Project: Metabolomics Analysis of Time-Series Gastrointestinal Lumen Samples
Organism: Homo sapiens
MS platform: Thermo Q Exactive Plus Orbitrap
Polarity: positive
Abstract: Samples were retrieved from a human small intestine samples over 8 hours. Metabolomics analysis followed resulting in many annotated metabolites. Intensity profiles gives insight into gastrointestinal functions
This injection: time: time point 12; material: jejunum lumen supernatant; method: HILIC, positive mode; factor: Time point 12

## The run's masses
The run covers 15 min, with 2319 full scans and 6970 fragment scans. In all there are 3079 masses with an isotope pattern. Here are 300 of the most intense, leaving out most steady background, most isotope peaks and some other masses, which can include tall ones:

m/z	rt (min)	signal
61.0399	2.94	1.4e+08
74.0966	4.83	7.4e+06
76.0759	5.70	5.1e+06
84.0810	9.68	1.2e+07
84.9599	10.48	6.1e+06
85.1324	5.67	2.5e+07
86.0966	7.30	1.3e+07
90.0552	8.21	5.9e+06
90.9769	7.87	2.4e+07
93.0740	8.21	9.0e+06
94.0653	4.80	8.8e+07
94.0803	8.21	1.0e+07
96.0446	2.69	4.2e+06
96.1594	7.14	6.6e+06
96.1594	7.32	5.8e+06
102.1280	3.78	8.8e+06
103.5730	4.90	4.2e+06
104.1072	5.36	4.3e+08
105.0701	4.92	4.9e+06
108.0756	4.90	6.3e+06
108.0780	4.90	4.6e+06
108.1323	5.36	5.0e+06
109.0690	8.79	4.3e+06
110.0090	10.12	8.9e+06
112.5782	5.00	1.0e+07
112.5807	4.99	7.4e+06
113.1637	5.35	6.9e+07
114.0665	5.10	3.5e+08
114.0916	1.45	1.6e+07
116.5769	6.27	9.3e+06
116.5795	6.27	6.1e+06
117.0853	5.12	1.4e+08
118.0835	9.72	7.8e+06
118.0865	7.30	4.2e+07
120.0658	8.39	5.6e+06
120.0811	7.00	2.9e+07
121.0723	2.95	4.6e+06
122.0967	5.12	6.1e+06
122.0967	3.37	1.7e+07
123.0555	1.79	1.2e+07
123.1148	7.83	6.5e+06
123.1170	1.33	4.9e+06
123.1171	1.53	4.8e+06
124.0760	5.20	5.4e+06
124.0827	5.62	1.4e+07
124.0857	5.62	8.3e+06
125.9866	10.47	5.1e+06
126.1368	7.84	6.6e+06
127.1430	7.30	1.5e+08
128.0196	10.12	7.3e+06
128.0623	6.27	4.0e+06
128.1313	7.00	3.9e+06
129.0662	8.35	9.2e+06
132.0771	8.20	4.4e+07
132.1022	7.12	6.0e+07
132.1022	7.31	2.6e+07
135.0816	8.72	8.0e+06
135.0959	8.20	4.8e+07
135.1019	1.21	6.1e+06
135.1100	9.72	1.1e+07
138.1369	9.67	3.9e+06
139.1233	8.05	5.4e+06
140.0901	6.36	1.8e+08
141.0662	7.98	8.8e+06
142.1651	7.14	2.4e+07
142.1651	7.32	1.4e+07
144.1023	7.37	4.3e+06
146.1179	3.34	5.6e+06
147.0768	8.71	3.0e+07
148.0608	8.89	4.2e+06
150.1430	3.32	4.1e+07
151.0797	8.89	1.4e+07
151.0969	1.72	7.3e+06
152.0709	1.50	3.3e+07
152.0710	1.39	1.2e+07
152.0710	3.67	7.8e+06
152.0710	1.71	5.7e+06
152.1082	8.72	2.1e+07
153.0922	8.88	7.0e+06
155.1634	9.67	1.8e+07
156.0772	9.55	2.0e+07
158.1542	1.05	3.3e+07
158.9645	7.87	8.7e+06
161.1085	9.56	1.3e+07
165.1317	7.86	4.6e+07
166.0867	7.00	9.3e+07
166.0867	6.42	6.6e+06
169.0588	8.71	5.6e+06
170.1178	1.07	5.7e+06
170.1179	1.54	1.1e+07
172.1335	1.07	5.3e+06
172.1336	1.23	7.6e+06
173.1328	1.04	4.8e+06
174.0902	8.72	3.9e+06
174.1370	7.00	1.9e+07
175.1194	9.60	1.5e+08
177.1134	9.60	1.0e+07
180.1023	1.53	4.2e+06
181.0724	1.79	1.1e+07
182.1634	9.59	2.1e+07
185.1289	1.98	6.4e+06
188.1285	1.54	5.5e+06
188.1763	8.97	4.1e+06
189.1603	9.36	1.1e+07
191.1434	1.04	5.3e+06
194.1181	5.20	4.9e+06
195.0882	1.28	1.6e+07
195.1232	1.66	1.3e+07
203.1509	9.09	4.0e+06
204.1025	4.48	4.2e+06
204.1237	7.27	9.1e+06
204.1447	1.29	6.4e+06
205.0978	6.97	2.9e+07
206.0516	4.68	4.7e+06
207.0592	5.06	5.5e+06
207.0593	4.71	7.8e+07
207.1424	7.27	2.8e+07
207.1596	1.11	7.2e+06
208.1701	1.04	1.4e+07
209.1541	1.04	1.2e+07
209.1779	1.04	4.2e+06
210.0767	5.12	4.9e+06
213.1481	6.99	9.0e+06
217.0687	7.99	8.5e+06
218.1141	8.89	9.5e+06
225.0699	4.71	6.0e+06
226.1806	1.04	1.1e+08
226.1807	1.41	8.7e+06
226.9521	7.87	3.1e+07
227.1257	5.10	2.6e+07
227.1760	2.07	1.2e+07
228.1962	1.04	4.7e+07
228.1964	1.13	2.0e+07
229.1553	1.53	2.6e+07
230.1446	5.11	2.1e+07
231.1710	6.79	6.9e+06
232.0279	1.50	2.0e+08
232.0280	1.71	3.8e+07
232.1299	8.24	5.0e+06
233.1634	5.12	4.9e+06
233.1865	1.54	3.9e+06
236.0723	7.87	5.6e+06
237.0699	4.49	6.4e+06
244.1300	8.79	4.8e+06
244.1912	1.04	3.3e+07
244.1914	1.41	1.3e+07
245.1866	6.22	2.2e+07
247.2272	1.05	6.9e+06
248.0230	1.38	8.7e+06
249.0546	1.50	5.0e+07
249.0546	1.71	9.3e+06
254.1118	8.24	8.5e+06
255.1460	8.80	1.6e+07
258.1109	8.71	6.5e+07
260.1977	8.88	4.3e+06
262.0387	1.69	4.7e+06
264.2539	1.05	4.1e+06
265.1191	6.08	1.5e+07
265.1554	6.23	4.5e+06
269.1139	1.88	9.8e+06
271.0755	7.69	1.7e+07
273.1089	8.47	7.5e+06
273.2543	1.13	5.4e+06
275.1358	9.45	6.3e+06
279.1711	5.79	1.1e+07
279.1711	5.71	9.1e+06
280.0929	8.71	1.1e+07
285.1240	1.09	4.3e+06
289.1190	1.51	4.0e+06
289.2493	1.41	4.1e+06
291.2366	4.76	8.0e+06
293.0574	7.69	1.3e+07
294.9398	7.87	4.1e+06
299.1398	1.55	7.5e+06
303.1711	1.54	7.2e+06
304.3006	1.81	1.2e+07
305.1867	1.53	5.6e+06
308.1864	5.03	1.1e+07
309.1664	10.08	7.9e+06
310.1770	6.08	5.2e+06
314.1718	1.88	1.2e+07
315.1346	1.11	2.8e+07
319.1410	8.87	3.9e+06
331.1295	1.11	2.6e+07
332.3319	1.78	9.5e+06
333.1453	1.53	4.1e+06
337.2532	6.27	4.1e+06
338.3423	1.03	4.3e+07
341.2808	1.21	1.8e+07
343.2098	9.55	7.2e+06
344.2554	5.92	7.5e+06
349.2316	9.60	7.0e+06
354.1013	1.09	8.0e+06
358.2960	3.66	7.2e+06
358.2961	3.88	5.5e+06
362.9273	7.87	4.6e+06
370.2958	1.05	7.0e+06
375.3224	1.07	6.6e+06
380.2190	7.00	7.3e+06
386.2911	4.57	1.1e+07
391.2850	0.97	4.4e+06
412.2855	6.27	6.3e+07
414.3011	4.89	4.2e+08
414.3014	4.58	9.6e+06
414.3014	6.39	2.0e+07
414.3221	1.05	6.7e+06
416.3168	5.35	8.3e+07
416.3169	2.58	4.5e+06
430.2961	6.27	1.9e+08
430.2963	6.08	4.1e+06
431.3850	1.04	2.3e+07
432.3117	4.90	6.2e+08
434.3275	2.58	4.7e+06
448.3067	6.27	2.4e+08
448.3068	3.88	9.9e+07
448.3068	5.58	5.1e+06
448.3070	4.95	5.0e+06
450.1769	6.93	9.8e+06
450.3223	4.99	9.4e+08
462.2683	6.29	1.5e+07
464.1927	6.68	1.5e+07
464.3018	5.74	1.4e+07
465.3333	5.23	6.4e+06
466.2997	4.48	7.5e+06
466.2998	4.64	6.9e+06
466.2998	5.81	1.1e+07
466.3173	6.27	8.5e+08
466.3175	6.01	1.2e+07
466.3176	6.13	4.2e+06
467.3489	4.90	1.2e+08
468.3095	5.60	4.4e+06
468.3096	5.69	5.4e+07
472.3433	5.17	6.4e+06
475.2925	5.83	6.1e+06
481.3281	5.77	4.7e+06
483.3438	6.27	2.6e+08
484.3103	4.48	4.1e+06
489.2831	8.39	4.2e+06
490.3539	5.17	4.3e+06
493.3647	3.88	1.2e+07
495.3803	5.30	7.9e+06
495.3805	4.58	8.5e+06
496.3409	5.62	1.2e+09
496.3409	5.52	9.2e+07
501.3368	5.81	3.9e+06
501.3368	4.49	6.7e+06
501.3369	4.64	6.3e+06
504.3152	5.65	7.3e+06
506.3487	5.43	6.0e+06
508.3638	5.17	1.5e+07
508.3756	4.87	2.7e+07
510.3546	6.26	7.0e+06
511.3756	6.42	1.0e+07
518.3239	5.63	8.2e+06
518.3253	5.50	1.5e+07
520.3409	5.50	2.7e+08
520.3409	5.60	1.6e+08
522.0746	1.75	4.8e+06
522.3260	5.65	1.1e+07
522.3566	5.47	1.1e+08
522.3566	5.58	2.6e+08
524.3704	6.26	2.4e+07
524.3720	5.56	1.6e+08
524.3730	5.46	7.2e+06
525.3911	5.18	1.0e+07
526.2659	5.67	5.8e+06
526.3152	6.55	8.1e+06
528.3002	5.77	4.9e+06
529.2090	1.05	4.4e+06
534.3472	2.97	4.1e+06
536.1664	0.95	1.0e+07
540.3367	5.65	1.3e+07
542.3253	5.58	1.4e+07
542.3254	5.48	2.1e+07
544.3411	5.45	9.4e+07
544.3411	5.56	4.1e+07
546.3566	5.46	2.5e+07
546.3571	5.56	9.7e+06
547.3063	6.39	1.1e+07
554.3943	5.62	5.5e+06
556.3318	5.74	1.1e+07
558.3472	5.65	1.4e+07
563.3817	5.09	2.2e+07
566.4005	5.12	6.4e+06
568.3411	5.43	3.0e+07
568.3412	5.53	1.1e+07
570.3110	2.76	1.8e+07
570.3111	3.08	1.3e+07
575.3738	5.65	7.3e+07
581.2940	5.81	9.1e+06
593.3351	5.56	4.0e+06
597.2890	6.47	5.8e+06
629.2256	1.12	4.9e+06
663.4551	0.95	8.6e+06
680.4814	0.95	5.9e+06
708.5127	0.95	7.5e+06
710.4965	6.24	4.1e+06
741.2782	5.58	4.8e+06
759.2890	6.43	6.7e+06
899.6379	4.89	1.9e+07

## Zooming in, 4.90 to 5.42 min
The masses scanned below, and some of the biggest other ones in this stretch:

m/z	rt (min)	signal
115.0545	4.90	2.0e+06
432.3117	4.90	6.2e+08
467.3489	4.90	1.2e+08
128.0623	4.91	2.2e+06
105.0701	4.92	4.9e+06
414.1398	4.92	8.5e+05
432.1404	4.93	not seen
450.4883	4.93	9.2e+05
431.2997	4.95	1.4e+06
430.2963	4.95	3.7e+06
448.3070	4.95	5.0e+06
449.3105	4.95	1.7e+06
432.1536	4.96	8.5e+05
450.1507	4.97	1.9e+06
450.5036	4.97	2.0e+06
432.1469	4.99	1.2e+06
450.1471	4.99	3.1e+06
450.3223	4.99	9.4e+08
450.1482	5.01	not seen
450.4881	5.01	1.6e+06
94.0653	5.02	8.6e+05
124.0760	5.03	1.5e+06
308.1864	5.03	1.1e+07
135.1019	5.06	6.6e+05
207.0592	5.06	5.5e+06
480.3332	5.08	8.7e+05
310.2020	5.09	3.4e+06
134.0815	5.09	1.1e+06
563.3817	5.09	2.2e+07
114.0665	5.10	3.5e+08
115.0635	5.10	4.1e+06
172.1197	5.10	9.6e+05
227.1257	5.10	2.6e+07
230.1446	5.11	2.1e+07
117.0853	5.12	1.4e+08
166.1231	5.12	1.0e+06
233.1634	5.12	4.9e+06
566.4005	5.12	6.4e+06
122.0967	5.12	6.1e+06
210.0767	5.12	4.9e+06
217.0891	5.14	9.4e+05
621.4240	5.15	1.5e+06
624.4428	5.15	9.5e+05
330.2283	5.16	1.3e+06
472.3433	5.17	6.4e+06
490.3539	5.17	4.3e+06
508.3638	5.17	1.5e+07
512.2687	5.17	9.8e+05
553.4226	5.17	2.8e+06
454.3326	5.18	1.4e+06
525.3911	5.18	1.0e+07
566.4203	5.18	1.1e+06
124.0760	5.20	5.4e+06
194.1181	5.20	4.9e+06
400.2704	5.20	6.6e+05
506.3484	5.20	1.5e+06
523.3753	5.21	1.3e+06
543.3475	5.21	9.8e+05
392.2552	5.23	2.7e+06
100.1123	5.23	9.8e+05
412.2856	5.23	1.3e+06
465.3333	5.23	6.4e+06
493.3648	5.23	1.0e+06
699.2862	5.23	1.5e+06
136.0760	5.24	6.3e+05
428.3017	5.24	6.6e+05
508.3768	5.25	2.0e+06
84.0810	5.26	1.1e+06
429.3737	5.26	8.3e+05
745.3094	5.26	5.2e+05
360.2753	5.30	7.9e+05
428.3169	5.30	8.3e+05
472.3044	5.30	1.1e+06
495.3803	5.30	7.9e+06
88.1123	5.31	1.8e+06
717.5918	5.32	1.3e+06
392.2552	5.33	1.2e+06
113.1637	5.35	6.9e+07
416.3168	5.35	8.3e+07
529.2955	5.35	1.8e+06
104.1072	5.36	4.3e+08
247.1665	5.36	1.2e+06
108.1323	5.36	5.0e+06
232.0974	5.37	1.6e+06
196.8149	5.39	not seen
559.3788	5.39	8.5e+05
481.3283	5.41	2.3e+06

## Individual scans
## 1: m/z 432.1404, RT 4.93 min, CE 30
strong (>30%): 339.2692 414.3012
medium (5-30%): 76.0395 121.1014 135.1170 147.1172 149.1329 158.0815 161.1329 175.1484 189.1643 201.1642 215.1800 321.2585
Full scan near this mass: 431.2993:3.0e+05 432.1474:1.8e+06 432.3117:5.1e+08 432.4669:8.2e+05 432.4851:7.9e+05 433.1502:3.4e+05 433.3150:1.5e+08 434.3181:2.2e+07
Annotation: Fragments with one fitting formula: 161.1329 C12H17+, 158.0815 C7H12NO3+, 149.1329 C11H17+, 147.1172 C11H15+, 76.0395 C2H6NO2+. No confident formula. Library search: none.

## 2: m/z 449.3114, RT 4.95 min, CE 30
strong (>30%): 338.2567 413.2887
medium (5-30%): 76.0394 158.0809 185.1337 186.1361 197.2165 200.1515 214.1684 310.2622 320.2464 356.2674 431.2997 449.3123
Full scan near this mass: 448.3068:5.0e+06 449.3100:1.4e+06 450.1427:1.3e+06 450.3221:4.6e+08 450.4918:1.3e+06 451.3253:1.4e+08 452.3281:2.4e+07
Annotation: Precursor loses H2O to 431.2997. Best ion formula, uncertain: C26H42NO5+. What was isolated is the M+1 isotope of that ion.

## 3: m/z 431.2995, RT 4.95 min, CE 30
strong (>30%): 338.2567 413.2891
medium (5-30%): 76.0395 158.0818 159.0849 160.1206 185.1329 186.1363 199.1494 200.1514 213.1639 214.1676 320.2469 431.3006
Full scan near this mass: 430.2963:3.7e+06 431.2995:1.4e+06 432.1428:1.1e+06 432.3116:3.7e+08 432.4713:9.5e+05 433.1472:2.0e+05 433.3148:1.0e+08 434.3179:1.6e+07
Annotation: Precursor loses H2O to 413.2891. Best ion formula, uncertain: C26H40NO4+. What was isolated is the M+1 isotope of that ion.

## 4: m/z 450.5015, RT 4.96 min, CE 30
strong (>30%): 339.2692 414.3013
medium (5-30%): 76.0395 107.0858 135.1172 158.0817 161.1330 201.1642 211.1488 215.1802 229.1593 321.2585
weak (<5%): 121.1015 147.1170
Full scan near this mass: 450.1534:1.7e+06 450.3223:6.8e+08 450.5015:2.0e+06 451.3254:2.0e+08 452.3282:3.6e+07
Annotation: Fragments with one fitting formula: 161.1330 C12H17+, 158.0817 C7H12NO3+, 135.1172 C10H15+, 107.0858 C8H11+, 76.0395 C2H6NO2+. No confident formula. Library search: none. The spectrum may be mixed.

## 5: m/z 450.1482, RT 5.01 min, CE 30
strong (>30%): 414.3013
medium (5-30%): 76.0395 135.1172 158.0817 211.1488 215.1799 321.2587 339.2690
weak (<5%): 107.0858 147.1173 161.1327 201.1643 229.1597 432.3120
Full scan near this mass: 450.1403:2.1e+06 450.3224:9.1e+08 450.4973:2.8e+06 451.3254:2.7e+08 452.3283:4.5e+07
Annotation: Fragments with one fitting formula: 158.0817 C7H12NO3+, 135.1172 C10H15+, 76.0395 C2H6NO2+. No confident formula. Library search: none.

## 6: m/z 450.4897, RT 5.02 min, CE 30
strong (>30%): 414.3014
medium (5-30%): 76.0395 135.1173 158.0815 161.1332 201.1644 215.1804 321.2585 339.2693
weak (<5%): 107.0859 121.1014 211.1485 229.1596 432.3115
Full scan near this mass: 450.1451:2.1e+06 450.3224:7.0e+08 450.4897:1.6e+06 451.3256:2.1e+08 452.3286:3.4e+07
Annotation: Fragments with one fitting formula: 161.1332 C12H17+, 158.0815 C7H12NO3+, 135.1173 C10H15+, 76.0395 C2H6NO2+. No confident formula. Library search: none. The spectrum may be mixed.

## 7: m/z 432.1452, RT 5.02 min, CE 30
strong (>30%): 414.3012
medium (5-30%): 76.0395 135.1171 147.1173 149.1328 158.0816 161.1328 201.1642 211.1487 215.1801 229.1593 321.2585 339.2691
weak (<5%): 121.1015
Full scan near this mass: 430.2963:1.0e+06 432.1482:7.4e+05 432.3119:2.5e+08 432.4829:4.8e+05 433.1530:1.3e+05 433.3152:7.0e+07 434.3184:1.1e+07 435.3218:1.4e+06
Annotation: Fragments with one fitting formula: 161.1328 C12H17+, 158.0816 C7H12NO3+, 147.1173 C11H15+, 135.1171 C10H15+, 76.0395 C2H6NO2+. No confident formula. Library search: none. The spectrum may be mixed.

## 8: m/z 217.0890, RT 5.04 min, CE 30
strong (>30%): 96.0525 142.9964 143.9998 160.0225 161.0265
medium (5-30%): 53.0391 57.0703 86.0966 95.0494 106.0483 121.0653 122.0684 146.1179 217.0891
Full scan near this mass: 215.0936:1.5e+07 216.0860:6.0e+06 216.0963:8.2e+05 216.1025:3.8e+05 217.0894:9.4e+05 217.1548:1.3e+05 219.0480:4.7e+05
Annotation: Probably not a sample metabolite as such: magnesium adduct ion, MgC4H16N3O4Na+. Estimated probability 0.55.

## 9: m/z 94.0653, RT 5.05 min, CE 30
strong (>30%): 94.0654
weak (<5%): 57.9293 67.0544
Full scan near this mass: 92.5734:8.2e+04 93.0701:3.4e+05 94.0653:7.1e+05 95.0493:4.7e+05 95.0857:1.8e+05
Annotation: Precursor loses HCN to 67.0544. Ion formula C6H8N+; adduct and structure open. A better scan would help confirm this. Estimated probability 0.98.

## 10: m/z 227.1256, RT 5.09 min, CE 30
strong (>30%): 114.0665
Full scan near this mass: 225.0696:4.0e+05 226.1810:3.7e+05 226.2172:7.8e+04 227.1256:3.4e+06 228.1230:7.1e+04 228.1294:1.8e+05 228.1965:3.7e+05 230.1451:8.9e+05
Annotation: Ion formula C8H15N6O2+; adduct and structure open. A better scan would help confirm this. Estimated probability 0.97.

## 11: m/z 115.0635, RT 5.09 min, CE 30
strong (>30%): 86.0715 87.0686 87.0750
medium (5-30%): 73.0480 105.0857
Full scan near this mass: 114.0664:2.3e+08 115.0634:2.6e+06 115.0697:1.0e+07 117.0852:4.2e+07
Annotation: Precursor loses CO to 87.0686. No confident formula. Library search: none. The spectrum may be mixed.

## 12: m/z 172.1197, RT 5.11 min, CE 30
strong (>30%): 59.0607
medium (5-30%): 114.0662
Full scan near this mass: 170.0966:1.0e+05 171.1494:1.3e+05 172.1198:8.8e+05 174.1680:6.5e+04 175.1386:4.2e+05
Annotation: Best ion formula, uncertain: C6H14N5O+. Estimated probability 0.70.

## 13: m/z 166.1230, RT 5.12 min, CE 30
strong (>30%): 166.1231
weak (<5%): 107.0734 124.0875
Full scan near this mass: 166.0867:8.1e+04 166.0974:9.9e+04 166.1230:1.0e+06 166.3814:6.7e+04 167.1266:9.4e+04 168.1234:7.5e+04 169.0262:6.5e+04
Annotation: Best ion formula, uncertain: C10H16NO+. A better scan would help confirm this.

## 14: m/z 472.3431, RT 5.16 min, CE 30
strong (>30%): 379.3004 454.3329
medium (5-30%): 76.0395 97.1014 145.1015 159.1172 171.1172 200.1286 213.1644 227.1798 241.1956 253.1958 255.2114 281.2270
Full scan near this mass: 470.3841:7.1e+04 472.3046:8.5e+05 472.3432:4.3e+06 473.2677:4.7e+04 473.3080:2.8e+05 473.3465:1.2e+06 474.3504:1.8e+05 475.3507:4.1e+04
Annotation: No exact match. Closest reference: glycocholic acid, CC(CCC(=O)NCC(=O)O)C1CCC2C3C(O)CC4CC(O)CCC4(C)C3CC(O)C12C ([M+H-2H2O]+ 430.2952), shifted by +42.0470 (+C3H6). Ion formula C29H46NO4+. Treat the relationship as a lead only.

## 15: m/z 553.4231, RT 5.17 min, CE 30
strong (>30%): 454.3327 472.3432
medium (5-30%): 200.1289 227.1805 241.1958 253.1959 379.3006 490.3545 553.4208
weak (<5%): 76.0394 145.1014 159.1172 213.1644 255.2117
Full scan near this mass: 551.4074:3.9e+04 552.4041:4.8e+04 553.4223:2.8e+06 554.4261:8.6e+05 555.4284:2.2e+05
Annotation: C31H57N2O6+; most likely C31H53NO6 as [M+NH4]+. No structure assigned. Estimated probability 0.95.

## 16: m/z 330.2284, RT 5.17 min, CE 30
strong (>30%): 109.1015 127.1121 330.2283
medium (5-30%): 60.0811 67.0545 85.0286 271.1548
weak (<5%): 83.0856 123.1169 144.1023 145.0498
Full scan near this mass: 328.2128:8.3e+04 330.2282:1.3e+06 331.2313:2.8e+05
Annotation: C17H32NO5+; most likely C17H31NO5 as [M+H]+. No structure assigned. Estimated probability 0.90.

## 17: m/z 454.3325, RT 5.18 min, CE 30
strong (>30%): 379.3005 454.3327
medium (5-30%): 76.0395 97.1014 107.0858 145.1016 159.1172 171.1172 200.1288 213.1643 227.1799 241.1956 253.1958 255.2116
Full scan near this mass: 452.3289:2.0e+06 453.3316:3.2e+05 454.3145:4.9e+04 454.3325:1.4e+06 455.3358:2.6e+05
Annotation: Comes out with scan 15, which has this ion among its fragments, so it may be a piece formed before the scan. Without that clue: Ion formula C29H44NO3+; adduct and structure open. Estimated probability 0.92.

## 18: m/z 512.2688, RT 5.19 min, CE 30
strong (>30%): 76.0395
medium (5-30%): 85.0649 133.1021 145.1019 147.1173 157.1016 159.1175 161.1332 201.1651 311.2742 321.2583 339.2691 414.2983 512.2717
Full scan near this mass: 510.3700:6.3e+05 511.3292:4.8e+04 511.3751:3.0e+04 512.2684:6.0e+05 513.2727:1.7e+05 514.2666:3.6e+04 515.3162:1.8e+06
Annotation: C26H42NO7S+; most likely C26H41NO7S as [M+H]+. No structure assigned. Estimated probability 0.72. Class: Steroids and steroid derivatives.
Possible structures (probability):
  0.27 CC(CCC(=O)NCC(=O)O)C1CCC2C3CC=C4CC(OS(=O)(=O)O)CCC4(C)C3CCC12C as [M+H]+
  0.05 CC(CCC(=O)NCC(=O)O)C1CCC2C3C(O)CC4CC(OS(=O)(=O)O)CCC4(C)C3CCC12C as [M+H-H2O]+
  0.68 something else

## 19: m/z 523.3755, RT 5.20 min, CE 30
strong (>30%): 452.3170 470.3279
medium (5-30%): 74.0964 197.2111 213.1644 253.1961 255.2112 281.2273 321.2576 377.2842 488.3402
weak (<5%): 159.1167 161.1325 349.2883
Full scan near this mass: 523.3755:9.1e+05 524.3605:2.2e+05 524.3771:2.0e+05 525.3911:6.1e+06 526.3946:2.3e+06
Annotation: C29H51N2O6+; most likely C29H47NO6 as [M+NH4]+. No structure assigned. Estimated probability 0.94. Class: Steroids and steroid derivatives.

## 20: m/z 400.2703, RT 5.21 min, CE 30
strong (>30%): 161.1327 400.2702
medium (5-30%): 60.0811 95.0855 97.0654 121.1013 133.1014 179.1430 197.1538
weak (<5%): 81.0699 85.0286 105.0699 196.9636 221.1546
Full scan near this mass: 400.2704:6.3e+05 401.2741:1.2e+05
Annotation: A weak lead: CAR 14:2;O2, C21H37NO6, [M+H]+. Estimated probability 0.59.

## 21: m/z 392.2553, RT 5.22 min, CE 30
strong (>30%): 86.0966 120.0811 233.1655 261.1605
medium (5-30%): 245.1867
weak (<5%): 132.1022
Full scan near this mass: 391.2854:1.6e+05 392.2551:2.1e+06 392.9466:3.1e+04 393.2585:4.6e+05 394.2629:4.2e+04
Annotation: Tentatively Phe-Leu-Ile, CCC(C)C(NC(=O)C(CC(C)C)NC(=O)C(N)Cc1ccccc1)C(=O)O or a related isomer (C21H33N3O4, [M+H]+). Estimated probability 0.52.

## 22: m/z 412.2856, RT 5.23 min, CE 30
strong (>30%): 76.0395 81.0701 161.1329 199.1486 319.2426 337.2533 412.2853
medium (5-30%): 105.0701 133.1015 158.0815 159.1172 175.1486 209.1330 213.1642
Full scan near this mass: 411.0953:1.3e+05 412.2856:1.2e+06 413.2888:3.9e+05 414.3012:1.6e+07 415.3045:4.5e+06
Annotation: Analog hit: Glycoursodeoxycholic acid | CC(CCC(=O)NCC(=O)O)C1CCC2C3C(O)CC4CC(O)CCC4(C)C3CCC12C | [M+H-2H2O]+ | delta -2.0157 | -H2. That gives C26H38NO3+. Treat the relationship as a lead only.

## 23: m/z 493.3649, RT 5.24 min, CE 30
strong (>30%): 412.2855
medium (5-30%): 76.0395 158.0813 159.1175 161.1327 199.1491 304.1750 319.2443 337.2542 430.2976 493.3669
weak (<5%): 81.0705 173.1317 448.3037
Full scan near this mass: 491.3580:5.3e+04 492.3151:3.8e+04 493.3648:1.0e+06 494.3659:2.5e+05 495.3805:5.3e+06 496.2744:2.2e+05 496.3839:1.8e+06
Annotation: Fragments with one fitting formula: 161.1327 C12H17+, 159.1175 C12H15+, 158.0813 C7H12NO3+, 76.0395 C2H6NO2+. Tentative formulas, best first: C28H49N2O5+ 0.55. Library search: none.

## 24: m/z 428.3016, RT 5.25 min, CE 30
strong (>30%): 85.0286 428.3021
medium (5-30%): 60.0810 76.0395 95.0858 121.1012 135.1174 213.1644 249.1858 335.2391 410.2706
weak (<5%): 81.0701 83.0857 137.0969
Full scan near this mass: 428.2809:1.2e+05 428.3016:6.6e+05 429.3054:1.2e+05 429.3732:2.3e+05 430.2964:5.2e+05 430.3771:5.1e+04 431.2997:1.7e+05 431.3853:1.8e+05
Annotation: [M+H]+ of CAR 16:2;O2, C23H41NO6 (rule-based lipid annotation).

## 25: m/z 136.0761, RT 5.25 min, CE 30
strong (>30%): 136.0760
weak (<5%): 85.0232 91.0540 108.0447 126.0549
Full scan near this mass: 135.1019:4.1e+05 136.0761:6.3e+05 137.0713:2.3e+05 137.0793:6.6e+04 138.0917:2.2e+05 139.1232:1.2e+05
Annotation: Precursor loses C2H4 to 108.0447, CH3NO to 91.0540. Ion formula C8H10NO+; adduct and structure open. Possibly formed in the source.

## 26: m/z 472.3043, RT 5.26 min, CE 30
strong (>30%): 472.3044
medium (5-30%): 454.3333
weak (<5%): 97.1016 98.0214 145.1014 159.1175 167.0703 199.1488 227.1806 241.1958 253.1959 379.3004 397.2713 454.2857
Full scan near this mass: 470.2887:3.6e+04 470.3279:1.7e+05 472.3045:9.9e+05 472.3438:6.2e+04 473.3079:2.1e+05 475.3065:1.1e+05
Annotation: Precursor loses C2H5NO2 to 397.2713. Ion formula C26H43NNaO5+; adduct and structure open.

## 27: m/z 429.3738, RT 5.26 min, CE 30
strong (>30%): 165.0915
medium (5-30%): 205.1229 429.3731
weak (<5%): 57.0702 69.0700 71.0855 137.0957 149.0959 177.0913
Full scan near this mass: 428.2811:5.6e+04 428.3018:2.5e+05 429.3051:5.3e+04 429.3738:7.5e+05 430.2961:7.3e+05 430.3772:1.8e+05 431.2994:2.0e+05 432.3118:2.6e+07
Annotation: Ion formula C29H49O2+; adduct and structure open. Estimated probability 0.98. Class: Prenol lipids.

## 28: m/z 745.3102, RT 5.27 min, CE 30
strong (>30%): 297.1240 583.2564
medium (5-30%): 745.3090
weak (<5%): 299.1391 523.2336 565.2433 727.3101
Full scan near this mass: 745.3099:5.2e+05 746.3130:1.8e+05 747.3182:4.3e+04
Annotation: Precursor loses C6H10O5 to 583.2564. Best ion formula, uncertain: C39H45N4O11+. Estimated probability 0.66.

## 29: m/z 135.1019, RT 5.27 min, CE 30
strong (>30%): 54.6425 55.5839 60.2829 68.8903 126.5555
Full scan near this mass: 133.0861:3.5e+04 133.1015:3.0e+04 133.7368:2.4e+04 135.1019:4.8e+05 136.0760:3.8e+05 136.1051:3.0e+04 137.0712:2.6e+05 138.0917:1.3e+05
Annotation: Ion formula C6H15O3+; adduct and structure open. A better scan would help confirm this. Much of the strong signal is not assigned to this ion.

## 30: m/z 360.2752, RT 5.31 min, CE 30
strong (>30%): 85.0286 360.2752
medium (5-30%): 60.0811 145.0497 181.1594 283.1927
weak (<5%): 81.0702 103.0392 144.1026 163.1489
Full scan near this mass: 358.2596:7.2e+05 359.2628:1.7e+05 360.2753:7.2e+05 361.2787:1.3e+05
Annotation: Level 3: CAR 12:0;O | C19H37NO5 | [M+H]+.

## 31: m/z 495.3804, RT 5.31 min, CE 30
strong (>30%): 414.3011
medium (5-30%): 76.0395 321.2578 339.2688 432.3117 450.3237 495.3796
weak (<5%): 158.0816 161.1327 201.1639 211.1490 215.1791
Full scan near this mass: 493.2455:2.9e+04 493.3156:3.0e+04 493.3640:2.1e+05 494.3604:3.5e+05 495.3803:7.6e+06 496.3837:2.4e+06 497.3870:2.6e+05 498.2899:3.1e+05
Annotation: C28H51N2O5+; most likely C28H47NO5 as [M+NH4]+. No structure assigned. Estimated probability 0.74.
Possible structures for C28H47NO5 [M+NH4]+ (probability):
  0.06 CCOC(=O)CNC(=O)CCC(C)C1CCC2C3CCC4CC(O)CCC4(C)C3CC(O)C12C
  0.06 CCOC(=O)CNC(=O)CCC(C)C1CCC2C3C(O)CC4CC(O)CCC4(C)C3CCC12C
  0.03 CCOC1CCC2(C)C(C1)CC(O)C1C2CCC2(C)C(C(C)CCC(=O)NCC(=O)O)CCC12 (in silico)
  0.85 something else

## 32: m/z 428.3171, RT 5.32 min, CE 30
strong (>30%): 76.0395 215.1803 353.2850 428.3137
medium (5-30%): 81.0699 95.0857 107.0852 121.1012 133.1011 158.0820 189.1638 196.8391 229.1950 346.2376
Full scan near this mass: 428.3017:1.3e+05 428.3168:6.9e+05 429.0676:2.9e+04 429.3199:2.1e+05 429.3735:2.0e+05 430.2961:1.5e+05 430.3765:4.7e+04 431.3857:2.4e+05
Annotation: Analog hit: Glycoursodeoxycholic acid | CC(CCC(=O)NCC(=O)O)C1CCC2C3C(O)CC4CC(O)CCC4(C)C3CCC12C | [M+H-2H2O]+ | delta +14.0157 | +CH2. That gives C27H42NO3+. Likely change: one more CH2 (methylated form or homolog). The scaffold is a hypothesis.

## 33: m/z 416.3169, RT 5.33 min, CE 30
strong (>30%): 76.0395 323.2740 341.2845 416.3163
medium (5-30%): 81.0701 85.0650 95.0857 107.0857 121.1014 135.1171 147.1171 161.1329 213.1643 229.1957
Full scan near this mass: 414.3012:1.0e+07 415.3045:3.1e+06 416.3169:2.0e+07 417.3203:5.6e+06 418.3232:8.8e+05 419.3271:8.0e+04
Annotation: Ion formula C26H42NO3+; adduct and structure open. Estimated probability 1.00.

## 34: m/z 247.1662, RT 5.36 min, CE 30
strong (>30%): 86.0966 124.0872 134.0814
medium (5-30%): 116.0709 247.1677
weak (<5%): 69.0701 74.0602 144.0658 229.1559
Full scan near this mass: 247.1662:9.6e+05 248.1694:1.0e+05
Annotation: Ion formula C11H23N2O4+; adduct and structure open. Estimated probability 0.99.

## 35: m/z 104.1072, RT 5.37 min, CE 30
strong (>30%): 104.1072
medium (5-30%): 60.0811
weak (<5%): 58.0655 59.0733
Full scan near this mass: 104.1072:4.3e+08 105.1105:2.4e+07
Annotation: Ion formula C5H14NO+; adduct and structure open. Estimated probability 1.00. Class: Organonitrogen compounds. Possibly formed in the source.

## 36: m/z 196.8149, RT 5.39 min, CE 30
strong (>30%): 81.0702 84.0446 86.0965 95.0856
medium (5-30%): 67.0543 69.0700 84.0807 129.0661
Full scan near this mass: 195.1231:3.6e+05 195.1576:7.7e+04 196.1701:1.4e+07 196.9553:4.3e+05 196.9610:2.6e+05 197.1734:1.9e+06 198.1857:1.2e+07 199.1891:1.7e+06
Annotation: No confident formula. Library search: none.

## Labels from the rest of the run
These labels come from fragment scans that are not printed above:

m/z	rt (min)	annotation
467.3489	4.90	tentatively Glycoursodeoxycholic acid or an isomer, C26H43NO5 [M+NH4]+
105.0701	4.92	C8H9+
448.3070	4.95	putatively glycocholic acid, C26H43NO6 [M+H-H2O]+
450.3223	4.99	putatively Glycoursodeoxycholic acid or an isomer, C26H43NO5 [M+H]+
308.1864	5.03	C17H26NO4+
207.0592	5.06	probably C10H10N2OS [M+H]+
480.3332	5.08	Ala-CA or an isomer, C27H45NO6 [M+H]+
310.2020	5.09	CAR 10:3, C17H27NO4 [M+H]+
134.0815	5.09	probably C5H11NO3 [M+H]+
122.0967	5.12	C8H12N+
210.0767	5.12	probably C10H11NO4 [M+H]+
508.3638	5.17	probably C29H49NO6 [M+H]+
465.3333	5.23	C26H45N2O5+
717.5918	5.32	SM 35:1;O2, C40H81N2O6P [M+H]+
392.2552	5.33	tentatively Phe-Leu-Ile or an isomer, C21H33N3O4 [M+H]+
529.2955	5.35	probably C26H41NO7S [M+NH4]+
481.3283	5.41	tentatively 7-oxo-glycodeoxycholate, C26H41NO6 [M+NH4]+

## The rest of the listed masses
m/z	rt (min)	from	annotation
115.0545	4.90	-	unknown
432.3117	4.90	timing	probably [M+H-H2O]+ of the molecule that gives 467.3489 (tentatively Glycoursodeoxycholic acid or an isomer)
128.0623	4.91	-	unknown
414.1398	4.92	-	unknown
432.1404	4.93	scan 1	unknown
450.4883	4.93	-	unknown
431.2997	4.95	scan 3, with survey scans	probably an isotope peak of 430.2963
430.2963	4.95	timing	probably [M+H-2H2O]+ of the molecule that gives 448.3070 (putatively glycocholic acid)
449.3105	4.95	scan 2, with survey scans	probably an isotope peak of 448.3070
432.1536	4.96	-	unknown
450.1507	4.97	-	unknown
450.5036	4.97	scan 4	unknown
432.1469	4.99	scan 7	unknown
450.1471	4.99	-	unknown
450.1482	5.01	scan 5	unknown
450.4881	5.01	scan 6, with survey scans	probably an isotope peak of 450.1507
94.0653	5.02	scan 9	probably C6H8N+
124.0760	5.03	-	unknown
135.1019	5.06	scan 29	probably C6H15O3+ (the spectrum may be mixed)
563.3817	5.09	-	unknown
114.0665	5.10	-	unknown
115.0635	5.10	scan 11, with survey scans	probably an isotope peak of 114.0665
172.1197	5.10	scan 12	tentatively C6H14N5O+
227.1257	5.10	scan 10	probably C8H15N6O2+
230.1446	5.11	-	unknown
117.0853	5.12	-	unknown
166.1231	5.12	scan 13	tentatively C10H16NO+
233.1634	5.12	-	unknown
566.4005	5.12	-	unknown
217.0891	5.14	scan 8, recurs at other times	probably a magnesium adduct ion (perhaps background, or a peak's tail)
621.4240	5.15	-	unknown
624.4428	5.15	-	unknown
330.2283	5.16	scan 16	probably C17H31NO5 [M+H]+
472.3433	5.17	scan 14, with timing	probably [M+H-2H2O]+ of the molecule that gives 508.3638 (C29H49NO6)
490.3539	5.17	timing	probably [M+H-H2O]+ of the molecule that gives 508.3638 (C29H49NO6)
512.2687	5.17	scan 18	probably C26H41NO7S [M+H]+
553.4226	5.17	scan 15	probably C31H53NO6 [M+NH4]+
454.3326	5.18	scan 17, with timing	C29H44NO3+, probably an in-source fragment of the molecule that gives 553.4226 (C31H53NO6)
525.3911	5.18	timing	probably [M+NH4]+ of the molecule that gives 508.3638 (C29H49NO6)
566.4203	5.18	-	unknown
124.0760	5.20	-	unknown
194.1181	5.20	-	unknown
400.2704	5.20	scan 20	tentatively CAR 14:2;O2, C21H37NO6 [M+H]+
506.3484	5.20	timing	probably [M+H]+ of the molecule that gives 523.3753 (C29H47NO6)
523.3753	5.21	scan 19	probably C29H47NO6 [M+NH4]+
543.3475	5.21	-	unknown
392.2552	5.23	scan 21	tentatively Phe-Leu-Ile or an isomer, C21H33N3O4 [M+H]+
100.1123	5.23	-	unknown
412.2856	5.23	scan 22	C26H38NO3+
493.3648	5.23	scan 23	unknown
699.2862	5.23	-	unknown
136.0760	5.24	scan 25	probably C8H10NO+
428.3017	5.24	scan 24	CAR 16:2;O2, C23H41NO6 [M+H]+
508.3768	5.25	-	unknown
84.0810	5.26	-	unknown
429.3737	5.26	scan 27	C29H49O2+
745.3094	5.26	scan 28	tentatively C39H45N4O11+
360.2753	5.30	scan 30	CAR 12:0;O, C19H37NO5 [M+H]+
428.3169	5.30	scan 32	C27H42NO3+
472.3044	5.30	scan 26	probably C26H43NNaO5+
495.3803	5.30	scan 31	probably C28H47NO5 [M+NH4]+
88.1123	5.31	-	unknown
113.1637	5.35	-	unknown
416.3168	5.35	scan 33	C26H42NO3+
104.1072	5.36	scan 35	C5H14NO+
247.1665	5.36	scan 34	C11H23N2O4+
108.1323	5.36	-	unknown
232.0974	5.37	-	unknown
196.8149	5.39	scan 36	unknown
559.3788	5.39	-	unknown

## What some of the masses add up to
- At 4.90 min, 2 masses probably come from one molecule, tentatively Glycoursodeoxycholic acid or an isomer (C26H43NO5): 467.3489 [M+NH4]+ and 432.3117 [M+H-H2O]+.
- At 4.95 min, 2 masses probably come from one molecule, putatively glycocholic acid (C26H43NO6): 448.3070 [M+H-H2O]+ and 430.2963 [M+H-2H2O]+.
- At 5.17 min, 2 masses probably come from one molecule, C31H53NO6: 553.4226 [M+NH4]+ and 454.3326 fragment.
- At 5.17 min, 4 masses probably come from one molecule, C29H49NO6: 508.3638 [M+H]+, 525.3911 [M+NH4]+, 490.3539 [M+H-H2O]+ and 472.3433 [M+H-2H2O]+.
- At 5.21 min, 2 masses probably come from one molecule, C29H47NO6: 523.3753 [M+NH4]+ and 506.3484 [M+H]+.